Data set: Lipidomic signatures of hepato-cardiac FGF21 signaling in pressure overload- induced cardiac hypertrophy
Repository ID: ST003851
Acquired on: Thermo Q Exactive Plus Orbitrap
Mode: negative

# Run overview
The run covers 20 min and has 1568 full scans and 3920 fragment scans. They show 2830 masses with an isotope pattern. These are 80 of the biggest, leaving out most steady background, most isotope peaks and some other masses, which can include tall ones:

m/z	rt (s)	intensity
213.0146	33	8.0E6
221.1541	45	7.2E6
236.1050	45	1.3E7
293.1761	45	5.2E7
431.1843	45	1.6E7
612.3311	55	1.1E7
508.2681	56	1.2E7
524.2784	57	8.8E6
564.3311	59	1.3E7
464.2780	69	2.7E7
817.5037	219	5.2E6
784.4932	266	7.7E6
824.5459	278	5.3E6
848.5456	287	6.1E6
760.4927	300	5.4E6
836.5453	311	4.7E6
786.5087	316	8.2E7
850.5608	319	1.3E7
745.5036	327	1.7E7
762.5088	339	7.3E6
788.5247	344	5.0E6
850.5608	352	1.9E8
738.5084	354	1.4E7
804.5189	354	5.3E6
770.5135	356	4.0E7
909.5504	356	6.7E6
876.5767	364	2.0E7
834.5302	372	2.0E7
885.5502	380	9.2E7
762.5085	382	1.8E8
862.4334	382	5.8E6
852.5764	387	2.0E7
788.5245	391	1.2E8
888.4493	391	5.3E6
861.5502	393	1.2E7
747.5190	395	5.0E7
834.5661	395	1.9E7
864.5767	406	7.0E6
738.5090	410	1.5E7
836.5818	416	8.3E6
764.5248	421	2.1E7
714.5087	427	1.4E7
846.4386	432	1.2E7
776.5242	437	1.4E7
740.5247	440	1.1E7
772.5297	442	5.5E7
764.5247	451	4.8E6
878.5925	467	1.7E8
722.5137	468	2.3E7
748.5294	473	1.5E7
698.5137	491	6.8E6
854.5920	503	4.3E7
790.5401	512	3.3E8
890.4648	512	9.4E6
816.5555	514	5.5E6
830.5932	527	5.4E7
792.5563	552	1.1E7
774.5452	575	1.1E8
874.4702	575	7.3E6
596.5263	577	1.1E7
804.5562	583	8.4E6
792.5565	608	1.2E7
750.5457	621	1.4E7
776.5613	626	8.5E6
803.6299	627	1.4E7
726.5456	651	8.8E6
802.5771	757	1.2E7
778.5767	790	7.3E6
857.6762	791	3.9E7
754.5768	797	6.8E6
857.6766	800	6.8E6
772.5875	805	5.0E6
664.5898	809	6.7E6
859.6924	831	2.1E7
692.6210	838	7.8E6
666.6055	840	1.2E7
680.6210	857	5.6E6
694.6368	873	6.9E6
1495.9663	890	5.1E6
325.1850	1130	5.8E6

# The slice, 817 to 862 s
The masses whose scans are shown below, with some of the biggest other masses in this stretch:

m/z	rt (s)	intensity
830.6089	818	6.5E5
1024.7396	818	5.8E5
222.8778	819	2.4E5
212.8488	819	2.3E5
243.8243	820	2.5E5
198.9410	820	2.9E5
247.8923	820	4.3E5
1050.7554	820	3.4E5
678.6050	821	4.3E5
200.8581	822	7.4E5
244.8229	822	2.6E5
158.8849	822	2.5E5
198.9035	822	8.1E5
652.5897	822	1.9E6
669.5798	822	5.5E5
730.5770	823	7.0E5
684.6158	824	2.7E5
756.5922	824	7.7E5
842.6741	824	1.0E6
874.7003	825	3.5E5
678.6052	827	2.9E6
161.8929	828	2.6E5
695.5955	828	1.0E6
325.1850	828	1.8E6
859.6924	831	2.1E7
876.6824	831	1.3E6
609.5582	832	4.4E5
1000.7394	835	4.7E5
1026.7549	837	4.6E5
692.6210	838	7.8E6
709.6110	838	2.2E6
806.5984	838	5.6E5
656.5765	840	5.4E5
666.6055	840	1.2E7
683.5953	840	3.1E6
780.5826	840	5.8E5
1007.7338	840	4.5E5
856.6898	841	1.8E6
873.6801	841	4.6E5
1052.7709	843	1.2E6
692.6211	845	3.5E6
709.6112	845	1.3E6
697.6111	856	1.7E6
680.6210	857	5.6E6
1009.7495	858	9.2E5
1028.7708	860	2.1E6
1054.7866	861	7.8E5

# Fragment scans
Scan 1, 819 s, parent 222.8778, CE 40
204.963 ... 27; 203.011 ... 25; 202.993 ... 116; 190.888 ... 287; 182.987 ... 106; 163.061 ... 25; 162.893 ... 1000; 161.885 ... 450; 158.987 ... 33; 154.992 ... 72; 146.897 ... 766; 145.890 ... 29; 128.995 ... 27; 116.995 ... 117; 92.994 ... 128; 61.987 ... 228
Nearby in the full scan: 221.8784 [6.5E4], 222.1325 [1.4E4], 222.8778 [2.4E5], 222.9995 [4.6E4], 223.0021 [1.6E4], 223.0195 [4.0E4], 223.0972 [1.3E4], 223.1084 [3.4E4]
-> Likely inorganic or metal-containing ion. Estimated probability 0.80.

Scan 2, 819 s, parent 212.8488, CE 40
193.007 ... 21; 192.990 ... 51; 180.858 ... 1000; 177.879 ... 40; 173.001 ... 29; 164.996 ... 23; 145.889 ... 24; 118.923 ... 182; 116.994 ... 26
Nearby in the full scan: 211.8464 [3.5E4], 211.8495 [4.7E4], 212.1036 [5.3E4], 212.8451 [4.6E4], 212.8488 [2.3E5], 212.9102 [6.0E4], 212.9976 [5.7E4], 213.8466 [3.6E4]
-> Likely inorganic or metal-containing ion. Estimated probability 0.80. The spectrum may be mixed.

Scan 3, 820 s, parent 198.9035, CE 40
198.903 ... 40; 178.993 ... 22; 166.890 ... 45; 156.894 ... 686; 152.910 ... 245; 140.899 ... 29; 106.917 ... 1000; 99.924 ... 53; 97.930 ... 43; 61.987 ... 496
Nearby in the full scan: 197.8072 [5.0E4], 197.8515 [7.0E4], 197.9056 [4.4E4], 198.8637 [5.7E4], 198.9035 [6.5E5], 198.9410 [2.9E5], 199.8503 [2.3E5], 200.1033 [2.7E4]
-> Likely inorganic or metal-containing ion. Estimated probability 0.80.

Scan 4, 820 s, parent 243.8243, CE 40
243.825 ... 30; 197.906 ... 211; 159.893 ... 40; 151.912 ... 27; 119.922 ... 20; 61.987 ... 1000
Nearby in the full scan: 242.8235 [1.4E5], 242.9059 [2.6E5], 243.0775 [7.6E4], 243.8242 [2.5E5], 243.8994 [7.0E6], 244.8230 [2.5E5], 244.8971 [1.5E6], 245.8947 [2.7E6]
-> Likely inorganic or metal-containing ion. Estimated probability 0.80. The spectrum may be mixed.

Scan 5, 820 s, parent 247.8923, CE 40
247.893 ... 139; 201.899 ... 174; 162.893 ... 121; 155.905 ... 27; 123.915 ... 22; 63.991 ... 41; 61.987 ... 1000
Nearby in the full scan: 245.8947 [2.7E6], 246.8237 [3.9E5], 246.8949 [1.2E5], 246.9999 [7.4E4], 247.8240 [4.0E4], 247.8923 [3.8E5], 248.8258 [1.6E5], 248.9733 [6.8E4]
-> Likely inorganic or metal-containing ion. Estimated probability 0.80.

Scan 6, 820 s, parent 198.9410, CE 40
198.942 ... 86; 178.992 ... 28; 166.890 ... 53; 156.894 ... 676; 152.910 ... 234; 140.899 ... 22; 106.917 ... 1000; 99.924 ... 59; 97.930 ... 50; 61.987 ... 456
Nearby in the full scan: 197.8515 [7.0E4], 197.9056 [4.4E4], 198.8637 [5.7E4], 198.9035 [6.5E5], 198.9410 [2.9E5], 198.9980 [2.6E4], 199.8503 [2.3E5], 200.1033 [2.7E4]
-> Likely inorganic or metal-containing ion. Estimated probability 0.80. The spectrum may be mixed.

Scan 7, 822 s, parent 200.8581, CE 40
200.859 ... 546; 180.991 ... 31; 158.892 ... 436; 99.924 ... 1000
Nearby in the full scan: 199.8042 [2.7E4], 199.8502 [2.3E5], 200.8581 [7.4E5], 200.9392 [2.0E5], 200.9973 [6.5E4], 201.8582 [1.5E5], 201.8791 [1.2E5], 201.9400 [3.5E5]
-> Likely inorganic or metal-containing ion. Estimated probability 0.80.

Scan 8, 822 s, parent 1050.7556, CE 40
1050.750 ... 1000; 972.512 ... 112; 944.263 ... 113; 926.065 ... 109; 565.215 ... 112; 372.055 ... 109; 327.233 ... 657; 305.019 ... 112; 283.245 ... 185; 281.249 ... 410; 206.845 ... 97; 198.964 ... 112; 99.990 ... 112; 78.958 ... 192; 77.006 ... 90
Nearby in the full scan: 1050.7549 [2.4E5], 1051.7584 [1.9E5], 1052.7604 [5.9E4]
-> Best ion formula, uncertain: C63H105NO9P-.

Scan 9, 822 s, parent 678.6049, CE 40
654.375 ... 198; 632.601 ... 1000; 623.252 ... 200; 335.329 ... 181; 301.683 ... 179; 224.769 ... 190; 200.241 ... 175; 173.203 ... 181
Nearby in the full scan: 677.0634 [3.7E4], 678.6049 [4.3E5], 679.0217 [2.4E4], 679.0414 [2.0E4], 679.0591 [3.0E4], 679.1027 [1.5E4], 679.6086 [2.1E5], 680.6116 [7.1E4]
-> Best ion formula, uncertain: C42H80NO5-.

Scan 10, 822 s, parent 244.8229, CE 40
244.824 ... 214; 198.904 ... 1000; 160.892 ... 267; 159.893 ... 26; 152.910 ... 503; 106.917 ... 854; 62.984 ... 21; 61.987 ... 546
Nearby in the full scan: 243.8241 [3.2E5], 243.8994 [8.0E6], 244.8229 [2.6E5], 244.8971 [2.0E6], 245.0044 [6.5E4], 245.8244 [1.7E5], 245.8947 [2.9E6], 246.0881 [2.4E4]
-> Likely inorganic or metal-containing ion. Estimated probability 0.80. The spectrum may be mixed.

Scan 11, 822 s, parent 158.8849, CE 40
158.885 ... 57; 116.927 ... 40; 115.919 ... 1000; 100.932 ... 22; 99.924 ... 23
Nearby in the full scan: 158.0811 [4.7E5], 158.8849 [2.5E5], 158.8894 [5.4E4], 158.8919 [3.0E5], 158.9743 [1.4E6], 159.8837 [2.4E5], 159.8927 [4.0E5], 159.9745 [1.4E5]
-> Likely inorganic or metal-containing ion. Estimated probability 0.80. The spectrum may be mixed.

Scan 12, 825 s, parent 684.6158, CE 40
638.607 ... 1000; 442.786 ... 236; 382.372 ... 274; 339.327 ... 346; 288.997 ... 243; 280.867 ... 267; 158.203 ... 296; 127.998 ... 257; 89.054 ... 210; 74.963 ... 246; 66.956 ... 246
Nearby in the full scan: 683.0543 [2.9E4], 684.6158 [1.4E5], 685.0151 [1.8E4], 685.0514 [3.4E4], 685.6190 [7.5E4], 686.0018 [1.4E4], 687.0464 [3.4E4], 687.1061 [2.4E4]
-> Composition C41H82NO6-; not identified further.

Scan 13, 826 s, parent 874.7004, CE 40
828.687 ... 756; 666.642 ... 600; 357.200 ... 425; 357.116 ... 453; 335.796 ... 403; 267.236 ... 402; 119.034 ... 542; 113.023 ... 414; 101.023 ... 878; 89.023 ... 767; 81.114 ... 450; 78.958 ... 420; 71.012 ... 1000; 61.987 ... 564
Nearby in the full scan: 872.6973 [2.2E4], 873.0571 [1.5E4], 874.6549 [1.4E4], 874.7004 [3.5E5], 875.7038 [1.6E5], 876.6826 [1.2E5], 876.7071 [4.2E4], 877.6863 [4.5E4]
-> Best ion formula, uncertain: C49H96NO11-. A better scan would help confirm this.

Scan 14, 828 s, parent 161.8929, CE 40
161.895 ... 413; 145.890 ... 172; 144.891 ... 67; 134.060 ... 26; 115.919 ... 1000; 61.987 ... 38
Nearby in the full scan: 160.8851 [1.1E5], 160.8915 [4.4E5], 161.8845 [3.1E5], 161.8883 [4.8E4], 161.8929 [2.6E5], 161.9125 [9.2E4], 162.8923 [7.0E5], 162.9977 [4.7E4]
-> Likely inorganic or metal-containing ion. Estimated probability 0.80. The spectrum may be mixed.

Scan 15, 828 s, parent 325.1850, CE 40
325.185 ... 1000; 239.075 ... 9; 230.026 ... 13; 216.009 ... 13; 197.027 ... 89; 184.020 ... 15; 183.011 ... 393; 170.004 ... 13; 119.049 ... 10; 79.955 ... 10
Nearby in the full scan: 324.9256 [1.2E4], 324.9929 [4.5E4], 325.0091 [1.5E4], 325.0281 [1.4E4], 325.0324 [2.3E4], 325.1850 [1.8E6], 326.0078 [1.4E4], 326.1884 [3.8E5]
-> [M-H]- of C18H30O3S; a weak lead is 4-dodecan-6-ylbenzenesulfonic acid, CCCCCCC(CCCCC)c1ccc(S(=O)(=O)O)cc1 or something close to it. Estimated probability 0.52. Likely class: Benzene and substituted derivatives.
Peak assignments:
- 325.185 precursor
- 197.027 C9H9O3S-
- 183.011 C8H7O3S-

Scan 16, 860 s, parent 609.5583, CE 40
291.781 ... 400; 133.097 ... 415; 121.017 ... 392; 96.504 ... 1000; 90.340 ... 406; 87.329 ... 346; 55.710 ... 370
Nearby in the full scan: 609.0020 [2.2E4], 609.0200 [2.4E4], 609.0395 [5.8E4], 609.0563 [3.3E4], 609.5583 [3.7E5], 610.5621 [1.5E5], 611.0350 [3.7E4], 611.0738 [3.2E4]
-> Best ion formula, uncertain: C37H73N2O4-. A better scan would help confirm this. Much of the strong signal is not assigned to this ion.

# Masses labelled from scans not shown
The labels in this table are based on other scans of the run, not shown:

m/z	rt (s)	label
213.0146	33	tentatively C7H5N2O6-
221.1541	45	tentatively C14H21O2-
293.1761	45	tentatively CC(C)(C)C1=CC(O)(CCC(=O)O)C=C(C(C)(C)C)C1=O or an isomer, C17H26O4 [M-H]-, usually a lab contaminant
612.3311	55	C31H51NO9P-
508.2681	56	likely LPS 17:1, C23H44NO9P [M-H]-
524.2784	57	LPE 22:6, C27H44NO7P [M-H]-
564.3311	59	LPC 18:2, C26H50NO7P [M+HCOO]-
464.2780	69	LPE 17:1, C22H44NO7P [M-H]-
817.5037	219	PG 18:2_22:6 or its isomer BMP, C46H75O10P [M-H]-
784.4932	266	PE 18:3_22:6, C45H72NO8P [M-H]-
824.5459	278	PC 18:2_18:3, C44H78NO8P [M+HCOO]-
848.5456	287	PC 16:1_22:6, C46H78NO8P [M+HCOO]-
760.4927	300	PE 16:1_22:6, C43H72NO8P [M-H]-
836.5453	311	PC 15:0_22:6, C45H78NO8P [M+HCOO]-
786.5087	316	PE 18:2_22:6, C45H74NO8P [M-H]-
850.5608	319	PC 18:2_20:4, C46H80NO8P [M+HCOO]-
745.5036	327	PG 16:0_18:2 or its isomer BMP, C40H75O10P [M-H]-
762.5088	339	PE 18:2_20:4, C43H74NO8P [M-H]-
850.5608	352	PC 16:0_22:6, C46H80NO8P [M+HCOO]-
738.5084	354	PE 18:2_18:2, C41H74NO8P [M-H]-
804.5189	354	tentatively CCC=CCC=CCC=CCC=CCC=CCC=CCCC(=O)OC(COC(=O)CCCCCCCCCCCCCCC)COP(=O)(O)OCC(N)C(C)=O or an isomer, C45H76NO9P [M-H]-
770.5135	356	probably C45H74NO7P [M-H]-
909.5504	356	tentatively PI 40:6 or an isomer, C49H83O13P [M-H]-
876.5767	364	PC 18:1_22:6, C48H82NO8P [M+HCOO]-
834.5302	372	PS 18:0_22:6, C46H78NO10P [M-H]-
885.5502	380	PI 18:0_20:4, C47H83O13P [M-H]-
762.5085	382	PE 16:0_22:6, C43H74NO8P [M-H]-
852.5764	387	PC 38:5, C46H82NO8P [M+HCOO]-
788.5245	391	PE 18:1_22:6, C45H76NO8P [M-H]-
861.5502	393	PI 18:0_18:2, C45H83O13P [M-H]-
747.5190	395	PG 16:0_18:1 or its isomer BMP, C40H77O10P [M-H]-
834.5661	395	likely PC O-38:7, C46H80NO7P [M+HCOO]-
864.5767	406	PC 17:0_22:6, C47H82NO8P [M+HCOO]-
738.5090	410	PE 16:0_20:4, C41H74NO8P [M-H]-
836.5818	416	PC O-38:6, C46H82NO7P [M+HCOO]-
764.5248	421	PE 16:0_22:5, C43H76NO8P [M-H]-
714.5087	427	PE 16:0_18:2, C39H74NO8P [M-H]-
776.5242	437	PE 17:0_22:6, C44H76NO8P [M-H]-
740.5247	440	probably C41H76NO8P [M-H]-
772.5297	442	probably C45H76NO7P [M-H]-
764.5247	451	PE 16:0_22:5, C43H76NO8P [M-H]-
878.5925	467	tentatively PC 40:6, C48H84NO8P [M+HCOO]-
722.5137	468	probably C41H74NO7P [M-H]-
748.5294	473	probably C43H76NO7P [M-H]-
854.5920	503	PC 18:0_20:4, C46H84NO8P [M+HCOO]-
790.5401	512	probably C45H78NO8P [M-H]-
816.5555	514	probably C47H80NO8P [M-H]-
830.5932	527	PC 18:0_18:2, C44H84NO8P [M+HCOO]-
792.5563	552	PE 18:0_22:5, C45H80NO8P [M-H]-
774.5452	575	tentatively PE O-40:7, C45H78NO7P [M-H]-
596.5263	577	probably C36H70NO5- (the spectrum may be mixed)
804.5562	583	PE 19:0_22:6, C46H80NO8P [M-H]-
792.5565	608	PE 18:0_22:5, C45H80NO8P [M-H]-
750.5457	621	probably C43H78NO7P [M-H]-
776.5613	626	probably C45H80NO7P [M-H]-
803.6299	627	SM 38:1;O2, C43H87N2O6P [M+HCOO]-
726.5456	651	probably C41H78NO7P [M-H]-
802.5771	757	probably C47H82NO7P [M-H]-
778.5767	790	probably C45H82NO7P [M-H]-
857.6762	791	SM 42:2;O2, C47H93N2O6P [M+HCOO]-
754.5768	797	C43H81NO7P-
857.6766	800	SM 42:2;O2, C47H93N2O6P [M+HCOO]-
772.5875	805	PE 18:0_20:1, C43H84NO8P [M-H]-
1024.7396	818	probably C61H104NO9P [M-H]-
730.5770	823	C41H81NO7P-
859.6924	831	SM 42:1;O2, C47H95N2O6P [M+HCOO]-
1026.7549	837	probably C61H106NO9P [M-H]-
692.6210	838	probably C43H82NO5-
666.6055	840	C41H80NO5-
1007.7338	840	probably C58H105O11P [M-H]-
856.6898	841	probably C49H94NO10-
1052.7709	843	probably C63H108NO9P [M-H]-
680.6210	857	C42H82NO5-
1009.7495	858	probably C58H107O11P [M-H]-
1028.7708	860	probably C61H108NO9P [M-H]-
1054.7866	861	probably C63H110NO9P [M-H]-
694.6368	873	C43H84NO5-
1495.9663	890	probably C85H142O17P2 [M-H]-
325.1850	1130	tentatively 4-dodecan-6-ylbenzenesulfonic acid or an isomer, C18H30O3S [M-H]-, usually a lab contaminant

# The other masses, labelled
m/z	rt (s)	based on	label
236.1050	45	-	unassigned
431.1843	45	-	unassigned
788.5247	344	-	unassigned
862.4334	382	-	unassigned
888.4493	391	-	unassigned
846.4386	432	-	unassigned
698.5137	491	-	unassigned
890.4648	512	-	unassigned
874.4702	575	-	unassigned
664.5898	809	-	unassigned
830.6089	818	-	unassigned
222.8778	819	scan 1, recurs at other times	probably an inorganic or metal-containing ion (perhaps background, or a peak's tail)
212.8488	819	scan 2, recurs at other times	probably an inorganic or metal-containing ion (perhaps background, or a peak's tail)
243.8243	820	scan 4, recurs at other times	probably an inorganic or metal-containing ion (perhaps background, or a peak's tail)
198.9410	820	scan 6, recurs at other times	probably an inorganic or metal-containing ion (perhaps background, or a peak's tail)
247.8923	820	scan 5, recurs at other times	probably an inorganic or metal-containing ion (perhaps background, or a peak's tail)
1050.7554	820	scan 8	tentatively C63H105NO9P-
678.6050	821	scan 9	tentatively C42H80NO5-
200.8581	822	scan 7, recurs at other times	probably an inorganic or metal-containing ion (perhaps background, or a peak's tail)
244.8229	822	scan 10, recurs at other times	probably an inorganic or metal-containing ion (perhaps background, or a peak's tail)
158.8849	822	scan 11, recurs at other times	probably an inorganic or metal-containing ion (perhaps background, or a peak's tail)
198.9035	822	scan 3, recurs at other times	probably an inorganic or metal-containing ion (perhaps background, or a peak's tail)
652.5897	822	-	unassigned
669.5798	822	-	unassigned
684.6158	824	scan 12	probably C41H82NO6-
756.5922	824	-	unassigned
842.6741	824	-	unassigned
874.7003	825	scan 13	tentatively C49H96NO11-
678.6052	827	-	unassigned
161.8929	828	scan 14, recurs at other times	probably an inorganic or metal-containing ion (perhaps background, or a peak's tail)
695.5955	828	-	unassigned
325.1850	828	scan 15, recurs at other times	tentatively 4-dodecan-6-ylbenzenesulfonic acid or an isomer, C18H30O3S [M-H]-, usually a lab contaminant (perhaps background, or a peak's tail)
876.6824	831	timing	probably [M+NO3]- of the molecule that gives 859.6924 (SM 42:1;O2)
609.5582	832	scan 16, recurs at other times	tentatively C37H73N2O4- (the spectrum may be mixed) (perhaps background, or a peak's tail)
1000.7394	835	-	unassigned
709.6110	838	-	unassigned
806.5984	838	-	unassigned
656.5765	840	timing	probably [M+Cl]- of the molecule that gives 666.6055 (C40H79NO3)
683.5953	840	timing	probably [M+NO3]- of the molecule that gives 666.6055 (C40H79NO3)
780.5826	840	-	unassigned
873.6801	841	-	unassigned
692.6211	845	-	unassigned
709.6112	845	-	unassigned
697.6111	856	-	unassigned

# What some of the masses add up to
- At 831 s, 2 masses probably come from one molecule, SM 42:1;O2 (C47H95N2O6P): 859.6924 [M+HCOO]- and 876.6824 [M+NO3]-.
- At 840 s, 3 masses probably come from one molecule, C40H79NO3: 666.6055 [M+HCOO]-, 656.5765 [M+Cl]- and 683.5953 [M+NO3]-.